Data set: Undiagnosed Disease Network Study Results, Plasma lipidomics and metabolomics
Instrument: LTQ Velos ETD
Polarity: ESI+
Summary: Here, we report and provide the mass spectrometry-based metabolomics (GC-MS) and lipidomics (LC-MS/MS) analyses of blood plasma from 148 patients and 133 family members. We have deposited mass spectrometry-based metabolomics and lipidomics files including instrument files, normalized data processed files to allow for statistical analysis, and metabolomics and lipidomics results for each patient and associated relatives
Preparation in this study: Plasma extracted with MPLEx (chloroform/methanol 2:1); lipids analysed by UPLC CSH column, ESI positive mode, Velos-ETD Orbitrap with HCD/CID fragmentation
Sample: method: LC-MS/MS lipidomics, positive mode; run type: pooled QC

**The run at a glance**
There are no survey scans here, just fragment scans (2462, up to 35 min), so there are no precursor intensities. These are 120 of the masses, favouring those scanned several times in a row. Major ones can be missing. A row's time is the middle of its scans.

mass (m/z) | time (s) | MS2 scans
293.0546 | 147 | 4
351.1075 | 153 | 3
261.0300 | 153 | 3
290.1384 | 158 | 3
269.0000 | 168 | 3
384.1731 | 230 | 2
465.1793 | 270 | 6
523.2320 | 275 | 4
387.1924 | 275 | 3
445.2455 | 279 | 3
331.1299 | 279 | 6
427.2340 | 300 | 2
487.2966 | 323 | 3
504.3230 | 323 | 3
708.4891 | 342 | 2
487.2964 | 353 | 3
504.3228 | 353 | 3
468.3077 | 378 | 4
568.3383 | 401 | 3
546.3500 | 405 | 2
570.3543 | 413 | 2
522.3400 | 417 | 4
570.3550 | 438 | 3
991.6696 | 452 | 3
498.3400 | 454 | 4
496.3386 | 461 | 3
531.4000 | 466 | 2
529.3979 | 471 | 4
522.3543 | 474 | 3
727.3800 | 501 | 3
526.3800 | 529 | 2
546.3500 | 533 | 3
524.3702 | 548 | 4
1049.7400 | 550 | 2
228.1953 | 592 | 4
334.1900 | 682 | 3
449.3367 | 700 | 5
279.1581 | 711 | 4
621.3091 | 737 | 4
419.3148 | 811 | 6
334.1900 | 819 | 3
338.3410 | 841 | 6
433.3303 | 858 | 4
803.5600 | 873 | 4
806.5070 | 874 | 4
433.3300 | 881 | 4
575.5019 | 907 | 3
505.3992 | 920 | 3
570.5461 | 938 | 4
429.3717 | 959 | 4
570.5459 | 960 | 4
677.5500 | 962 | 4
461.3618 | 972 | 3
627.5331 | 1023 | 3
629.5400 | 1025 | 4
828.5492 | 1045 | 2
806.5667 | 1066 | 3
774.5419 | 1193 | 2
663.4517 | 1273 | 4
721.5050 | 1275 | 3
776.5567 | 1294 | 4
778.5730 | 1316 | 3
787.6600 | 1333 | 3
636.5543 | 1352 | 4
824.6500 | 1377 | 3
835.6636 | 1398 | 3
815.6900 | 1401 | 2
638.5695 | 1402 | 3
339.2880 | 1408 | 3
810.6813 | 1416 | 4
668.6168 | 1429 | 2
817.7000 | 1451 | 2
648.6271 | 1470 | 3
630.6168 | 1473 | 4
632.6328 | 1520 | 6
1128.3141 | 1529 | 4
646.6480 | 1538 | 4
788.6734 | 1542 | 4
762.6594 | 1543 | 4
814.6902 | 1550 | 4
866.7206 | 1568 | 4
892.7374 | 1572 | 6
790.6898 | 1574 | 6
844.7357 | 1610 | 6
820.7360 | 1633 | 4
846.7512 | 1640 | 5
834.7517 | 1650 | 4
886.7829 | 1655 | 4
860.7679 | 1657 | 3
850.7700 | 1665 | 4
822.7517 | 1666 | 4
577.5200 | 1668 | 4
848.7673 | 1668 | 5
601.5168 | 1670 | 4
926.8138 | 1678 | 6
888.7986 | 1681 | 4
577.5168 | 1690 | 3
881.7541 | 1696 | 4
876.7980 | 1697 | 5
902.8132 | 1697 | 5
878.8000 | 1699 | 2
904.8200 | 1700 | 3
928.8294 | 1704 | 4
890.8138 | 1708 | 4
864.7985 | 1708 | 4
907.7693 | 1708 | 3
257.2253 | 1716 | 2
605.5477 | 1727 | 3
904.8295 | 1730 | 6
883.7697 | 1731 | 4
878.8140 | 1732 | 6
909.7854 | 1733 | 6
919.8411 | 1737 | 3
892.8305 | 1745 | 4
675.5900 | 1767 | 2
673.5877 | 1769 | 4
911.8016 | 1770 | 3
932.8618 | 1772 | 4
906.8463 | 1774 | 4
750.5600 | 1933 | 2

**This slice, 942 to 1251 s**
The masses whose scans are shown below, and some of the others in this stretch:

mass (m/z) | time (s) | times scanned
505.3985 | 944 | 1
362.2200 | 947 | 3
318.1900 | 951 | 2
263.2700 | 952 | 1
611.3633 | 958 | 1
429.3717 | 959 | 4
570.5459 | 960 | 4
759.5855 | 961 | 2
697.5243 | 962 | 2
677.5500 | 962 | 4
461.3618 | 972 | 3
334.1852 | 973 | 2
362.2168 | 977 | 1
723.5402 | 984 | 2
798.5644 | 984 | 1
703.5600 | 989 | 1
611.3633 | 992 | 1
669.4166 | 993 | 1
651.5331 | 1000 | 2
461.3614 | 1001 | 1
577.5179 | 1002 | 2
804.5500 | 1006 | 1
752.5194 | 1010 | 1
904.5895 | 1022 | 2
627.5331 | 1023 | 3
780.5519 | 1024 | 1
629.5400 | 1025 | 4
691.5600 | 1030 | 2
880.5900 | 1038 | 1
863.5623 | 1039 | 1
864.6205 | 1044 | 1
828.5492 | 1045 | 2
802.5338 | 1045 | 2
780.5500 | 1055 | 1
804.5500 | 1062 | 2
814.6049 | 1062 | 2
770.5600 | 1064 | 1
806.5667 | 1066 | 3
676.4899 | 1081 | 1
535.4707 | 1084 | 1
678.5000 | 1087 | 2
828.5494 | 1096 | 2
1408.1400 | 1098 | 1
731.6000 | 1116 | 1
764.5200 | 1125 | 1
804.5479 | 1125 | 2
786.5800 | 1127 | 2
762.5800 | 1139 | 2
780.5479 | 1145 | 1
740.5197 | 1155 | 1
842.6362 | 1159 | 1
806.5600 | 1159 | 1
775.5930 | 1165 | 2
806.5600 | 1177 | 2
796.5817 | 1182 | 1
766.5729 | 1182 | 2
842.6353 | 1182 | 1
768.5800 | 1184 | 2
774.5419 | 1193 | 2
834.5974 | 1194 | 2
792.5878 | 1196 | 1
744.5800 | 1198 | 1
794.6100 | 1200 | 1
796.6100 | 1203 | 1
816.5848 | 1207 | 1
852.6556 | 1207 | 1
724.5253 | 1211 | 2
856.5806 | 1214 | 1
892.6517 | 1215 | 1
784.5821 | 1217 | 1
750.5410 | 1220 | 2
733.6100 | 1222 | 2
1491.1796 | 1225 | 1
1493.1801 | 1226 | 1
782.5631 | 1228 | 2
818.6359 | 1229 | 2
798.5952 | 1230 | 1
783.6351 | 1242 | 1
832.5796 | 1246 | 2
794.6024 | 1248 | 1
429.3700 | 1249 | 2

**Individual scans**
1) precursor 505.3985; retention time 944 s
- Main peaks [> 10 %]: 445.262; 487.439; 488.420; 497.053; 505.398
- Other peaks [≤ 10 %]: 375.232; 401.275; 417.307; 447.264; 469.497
Tentative composition C30H53N2O4+. This scan alone may not settle the call.

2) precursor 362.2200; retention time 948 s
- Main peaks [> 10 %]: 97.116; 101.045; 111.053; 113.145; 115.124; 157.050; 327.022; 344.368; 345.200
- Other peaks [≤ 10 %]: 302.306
Fragments with one fitting formula: 157.050 C8H5N4+. No formula scored well. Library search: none.

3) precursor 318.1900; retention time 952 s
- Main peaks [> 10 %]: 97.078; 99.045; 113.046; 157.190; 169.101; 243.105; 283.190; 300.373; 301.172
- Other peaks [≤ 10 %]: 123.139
The ion is C15H28NO6+. This scan alone may not settle the call. Much of the strong signal is not assigned to this ion.

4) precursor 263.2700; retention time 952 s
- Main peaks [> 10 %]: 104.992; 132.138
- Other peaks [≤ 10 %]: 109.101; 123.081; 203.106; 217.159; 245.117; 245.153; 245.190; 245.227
Tentative composition C14H35N2O2+. (p = 0.74).
Peak assignments:
- 132.138: C7H18NO+

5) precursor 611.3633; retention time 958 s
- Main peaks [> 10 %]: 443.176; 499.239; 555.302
Tentative composition C40H52O3P+. (p = 0.66). Likely class: Benzene and substituted derivatives.
Ranked candidates for C40H51O3P [M+H]+:
- CC(C)(C)c1ccc(OP(Oc2ccc(-c3ccccc3)cc2)Oc2ccc(C(C)(C)C)cc2C(C)(C)C)c(C(C)(C)C)c1 (in silico): 0.10
- none of these: 0.90
Peak assignments:
- 555.302: C36H44O3P+ (C4H8 lost)
- 499.239: C32H36O3P+
- 443.176: C28H28O3P+

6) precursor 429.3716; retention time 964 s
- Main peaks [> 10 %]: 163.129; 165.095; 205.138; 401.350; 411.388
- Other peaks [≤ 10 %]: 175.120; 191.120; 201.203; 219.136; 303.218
Tentative composition C29H49O2+. Much of the strong signal is not assigned to this ion.

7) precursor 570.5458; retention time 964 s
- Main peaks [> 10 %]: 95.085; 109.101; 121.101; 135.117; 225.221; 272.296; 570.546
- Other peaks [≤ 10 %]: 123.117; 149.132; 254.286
Fragments with one fitting formula: 149.132 C11H17+, 135.117 C10H15+, 123.117 C9H15+, 121.101 C9H13+, 109.101 C8H13+, 95.085 C7H11+. No formula scored well. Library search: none.

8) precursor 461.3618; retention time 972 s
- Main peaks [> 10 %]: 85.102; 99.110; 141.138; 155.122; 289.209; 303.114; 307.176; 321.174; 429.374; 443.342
Tentative composition C29H49O4+. This scan alone may not settle the call. Much of the strong signal is not assigned to this ion.

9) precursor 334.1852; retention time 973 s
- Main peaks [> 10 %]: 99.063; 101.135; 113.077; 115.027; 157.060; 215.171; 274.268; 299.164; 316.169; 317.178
Fragments with one fitting formula: 157.060 C6H9N2O3+. No formula scored well. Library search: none.

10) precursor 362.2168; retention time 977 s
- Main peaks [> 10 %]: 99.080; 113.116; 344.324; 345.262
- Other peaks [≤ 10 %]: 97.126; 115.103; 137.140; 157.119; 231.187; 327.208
The ion is C17H32NO7+. This scan alone may not settle the call.

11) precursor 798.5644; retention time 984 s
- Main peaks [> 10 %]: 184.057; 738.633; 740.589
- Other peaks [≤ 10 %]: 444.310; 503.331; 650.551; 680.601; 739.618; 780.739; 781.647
Tentative composition C44H81NO9P+. This scan alone may not settle the call.

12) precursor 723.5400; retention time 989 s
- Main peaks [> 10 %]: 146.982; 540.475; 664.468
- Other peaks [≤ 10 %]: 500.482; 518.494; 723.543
Tentatively the lipid SM 34:2;O2 (C39H77N2O6P, [M+Na]+). (p = 0.54).
Peak assignments:
- 723.543: precursor
- 664.468: C36H68NNaO6P+ (C3H9N lost)
- 146.982: C2H5NaO4P+

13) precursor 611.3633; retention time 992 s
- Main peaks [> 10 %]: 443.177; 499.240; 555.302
Tentative composition C40H52O3P+. (p = 0.66). Likely class: Benzene and substituted derivatives.
Ranked candidates for C40H51O3P [M+H]+:
- CC(C)(C)c1ccc(OP(Oc2ccc(-c3ccccc3)cc2)Oc2ccc(C(C)(C)C)cc2C(C)(C)C)c(C(C)(C)C)c1 (in silico): 0.10
- none of these: 0.90
Peak assignments:
- 555.302: C36H44O3P+ (C4H8 lost)
- 499.240: C32H36O3P+
- 443.177: C28H28O3P+

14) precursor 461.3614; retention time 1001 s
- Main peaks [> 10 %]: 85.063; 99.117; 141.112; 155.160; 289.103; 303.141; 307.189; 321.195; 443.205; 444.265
The ion is C29H49O4+. This scan alone may not settle the call. Much of the strong signal is not assigned to this ion.

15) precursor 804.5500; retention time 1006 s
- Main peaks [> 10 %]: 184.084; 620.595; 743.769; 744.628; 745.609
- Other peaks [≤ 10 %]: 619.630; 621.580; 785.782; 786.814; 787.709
The ion is C46H79NO8P+. This scan alone may not settle the call. Much of the strong signal is not assigned to this ion.

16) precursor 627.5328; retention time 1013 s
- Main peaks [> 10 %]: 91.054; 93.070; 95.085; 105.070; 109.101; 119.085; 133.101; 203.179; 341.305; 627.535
Tentative composition C41H71O4+.
Peak assignments:
- 627.535: precursor
- 341.305: C21H41O3+
- 203.179: C15H23+
- 133.101: C10H13+
- 119.085: C9H11+
- 109.101: C8H13+
- 105.070: C8H9+
- 95.085: C7H11+
- 93.070: C7H9+
- 91.054: C7H7+

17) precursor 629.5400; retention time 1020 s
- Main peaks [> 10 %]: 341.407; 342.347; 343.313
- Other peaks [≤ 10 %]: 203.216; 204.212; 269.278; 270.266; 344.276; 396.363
Tentative composition C41H71O4+. The selected precursor is its M+2 isotope peak.

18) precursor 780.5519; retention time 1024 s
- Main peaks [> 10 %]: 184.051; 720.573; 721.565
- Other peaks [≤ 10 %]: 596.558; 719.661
Tentative composition C44H79NO8P+. This scan alone may not settle the call. (p = 0.78).
Peak assignments:
- 596.558: C37H74NO4+
- 184.051: C12H8O2+•

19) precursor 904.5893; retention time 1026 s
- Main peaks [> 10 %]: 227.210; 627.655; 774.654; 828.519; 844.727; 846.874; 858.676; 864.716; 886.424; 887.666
Tentative composition C47H87NO13P+.

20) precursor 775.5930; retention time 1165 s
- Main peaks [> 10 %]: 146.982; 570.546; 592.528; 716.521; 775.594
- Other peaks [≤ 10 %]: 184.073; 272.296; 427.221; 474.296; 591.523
Tentative composition C42H84N2O8P+. This scan alone may not settle the call. (p = 0.73).
Peak assignments:
- 775.594: precursor
- 716.521: C39H75NO8P+ (C3H9N lost)
- 592.528: C37H70NO4+
- 570.546: C35H72NO4+
- 474.296: C24H45NO6P+
- 184.073: C5H15NO4P+

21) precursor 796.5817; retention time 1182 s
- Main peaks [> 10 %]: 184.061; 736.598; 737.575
Tentative composition C45H83NO8P+.
Peak assignments:
- 184.061: C8H10NO4+

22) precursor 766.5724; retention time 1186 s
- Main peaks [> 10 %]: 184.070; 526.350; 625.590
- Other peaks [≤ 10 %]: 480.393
The ion is C44H81NO7P+.

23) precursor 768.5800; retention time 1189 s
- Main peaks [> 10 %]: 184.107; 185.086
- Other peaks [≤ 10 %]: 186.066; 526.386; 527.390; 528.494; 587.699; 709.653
Tentative composition C44H81NO7P+. The selected precursor is its M+2 isotope peak.

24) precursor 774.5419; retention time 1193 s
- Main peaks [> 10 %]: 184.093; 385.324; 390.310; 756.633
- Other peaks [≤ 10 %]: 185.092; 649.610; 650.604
Tentative composition C45H77NO7P+. This scan alone may not settle the call. (p = 0.84).
Peak assignments:
- 390.310: C25H42O3+•

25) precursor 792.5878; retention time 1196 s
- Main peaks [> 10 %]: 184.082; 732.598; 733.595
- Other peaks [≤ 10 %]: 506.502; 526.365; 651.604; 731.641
Tentative composition C46H83NO7P+.

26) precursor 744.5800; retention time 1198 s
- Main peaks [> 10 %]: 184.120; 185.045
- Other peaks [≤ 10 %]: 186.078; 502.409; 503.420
Tentative composition C42H81NO7P+. The selected precursor is its M+2 isotope peak.

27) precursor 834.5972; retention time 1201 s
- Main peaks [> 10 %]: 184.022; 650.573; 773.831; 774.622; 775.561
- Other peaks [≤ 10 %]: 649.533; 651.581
Tentative composition C48H85NO8P+. This scan alone may not settle the call.

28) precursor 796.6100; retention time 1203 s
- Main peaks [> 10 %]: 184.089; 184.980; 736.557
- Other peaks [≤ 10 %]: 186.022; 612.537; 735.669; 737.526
Tentative composition C46H85NO7P+. The selected precursor is its M+2 isotope peak.

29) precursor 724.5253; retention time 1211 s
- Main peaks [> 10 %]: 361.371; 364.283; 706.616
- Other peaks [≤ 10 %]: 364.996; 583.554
The ion is C41H75NO7P+. (p = 0.94). Likely class: Glycerophospholipids. This scan alone may not settle the call.
Peak assignments:
- 364.283: C22H38NO3+

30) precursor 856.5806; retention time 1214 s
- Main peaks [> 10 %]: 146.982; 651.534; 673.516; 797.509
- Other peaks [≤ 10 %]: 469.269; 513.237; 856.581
Tentatively the lipid PC 40:6 (C48H84NO8P, [M+Na]+). (p = 0.61).
Peak assignments:
- 856.581: precursor
- 797.509: C45H75NaO8P+ (C3H9N lost)
- 651.534: C43H71O4+
- 513.237: C27H39NaO6P+
- 146.982: C2H5NaO4P+

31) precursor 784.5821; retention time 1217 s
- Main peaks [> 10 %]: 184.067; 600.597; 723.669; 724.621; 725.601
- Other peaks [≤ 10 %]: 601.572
Tentative composition C44H83NO8P+. Much of the strong signal is not assigned to this ion.

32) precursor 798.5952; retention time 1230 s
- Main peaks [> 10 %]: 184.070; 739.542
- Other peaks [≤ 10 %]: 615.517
Tentative composition C45H85NO8P+. This scan alone may not settle the call. Much of the strong signal is not assigned to this ion.

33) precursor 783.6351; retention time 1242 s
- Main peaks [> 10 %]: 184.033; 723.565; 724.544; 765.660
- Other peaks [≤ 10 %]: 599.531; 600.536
The ion is C45H88N2O6P+. This scan alone may not settle the call.

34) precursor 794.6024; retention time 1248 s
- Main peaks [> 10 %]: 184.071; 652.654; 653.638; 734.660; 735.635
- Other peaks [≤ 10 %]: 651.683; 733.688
Tentative composition C46H85NO7P+.

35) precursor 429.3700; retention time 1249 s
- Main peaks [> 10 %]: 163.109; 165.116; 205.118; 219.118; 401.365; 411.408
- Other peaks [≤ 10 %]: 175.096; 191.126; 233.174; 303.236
Tentative composition C29H49O2+. This scan alone may not settle the call. Much of the strong signal is not assigned to this ion.

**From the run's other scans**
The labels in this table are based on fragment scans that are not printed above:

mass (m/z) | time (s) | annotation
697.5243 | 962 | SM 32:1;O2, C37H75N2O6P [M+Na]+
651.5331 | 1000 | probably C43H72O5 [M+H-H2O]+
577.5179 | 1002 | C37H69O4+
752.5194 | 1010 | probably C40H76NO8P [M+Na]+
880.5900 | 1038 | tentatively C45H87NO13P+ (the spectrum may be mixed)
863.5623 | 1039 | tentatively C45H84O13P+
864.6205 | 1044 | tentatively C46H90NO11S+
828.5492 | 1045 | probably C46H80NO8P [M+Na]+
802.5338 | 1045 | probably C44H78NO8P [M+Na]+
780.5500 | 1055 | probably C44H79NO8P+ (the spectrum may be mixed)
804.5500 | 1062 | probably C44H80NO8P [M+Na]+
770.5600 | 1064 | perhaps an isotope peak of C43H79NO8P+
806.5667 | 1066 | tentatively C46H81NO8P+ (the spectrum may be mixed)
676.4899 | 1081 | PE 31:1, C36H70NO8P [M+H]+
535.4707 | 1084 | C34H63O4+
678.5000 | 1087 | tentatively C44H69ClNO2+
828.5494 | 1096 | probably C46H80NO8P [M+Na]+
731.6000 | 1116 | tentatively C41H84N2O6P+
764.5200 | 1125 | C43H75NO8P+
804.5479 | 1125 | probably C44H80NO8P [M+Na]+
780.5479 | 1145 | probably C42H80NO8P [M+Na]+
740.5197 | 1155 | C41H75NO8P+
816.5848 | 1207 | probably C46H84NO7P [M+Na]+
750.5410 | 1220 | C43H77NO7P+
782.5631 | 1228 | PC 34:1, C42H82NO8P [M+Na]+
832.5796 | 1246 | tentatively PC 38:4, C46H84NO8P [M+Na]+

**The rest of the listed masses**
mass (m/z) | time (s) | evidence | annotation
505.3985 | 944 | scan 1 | tentatively C30H53N2O4+
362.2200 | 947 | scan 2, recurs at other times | unknown (perhaps background, or a peak's tail)
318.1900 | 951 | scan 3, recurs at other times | probably C15H28NO6+ (the spectrum may be mixed) (perhaps background, or a peak's tail)
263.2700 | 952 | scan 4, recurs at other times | tentatively C14H35N2O2+ (perhaps background, or a peak's tail)
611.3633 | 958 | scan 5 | tentatively C40H52O3P+
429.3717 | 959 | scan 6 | tentatively C29H49O2+ (the spectrum may be mixed)
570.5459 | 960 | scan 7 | unknown
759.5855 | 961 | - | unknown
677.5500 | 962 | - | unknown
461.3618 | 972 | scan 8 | tentatively C29H49O4+ (the spectrum may be mixed)
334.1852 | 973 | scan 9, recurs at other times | unknown (perhaps background, or a peak's tail)
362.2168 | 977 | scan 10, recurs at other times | probably C17H32NO7+ (perhaps background, or a peak's tail)
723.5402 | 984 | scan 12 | tentatively SM 34:2;O2, C39H77N2O6P [M+Na]+
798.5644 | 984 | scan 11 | tentatively C44H81NO9P+
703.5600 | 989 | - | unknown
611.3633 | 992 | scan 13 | tentatively C40H52O3P+
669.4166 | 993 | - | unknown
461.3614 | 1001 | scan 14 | probably C29H49O4+ (the spectrum may be mixed)
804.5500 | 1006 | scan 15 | probably C46H79NO8P+ (the spectrum may be mixed)
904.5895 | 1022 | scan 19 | tentatively C47H87NO13P+
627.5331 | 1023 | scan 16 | tentatively C41H71O4+
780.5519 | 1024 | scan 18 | tentatively C44H79NO8P+
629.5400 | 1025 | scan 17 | perhaps an isotope peak of C41H71O4+
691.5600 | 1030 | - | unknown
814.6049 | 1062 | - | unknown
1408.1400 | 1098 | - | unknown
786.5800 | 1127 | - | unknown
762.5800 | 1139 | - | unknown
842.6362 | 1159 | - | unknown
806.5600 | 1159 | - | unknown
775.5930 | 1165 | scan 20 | tentatively C42H84N2O8P+
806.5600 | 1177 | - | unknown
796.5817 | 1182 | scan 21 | tentatively C45H83NO8P+
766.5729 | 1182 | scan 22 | probably C44H81NO7P+
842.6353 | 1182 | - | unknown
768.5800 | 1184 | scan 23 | perhaps an isotope peak of C44H81NO7P+
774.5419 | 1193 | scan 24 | tentatively C45H77NO7P+
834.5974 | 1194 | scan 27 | tentatively C48H85NO8P+
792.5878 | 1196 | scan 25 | tentatively C46H83NO7P+
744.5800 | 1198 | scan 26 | perhaps an isotope peak of C42H81NO7P+
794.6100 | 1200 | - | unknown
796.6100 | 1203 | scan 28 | perhaps an isotope peak of C46H85NO7P+
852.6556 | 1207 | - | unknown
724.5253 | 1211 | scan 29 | probably C41H75NO7P+
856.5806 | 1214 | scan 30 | tentatively PC 40:6, C48H84NO8P [M+Na]+
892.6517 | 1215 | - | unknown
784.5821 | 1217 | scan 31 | tentatively C44H83NO8P+ (the spectrum may be mixed)
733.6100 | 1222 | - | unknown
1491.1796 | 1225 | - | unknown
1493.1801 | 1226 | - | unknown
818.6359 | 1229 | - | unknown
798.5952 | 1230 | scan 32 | tentatively C45H85NO8P+ (the spectrum may be mixed)
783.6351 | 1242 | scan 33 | probably C45H88N2O6P+
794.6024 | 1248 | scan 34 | tentatively C46H85NO7P+
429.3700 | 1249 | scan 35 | tentatively C29H49O2+ (the spectrum may be mixed)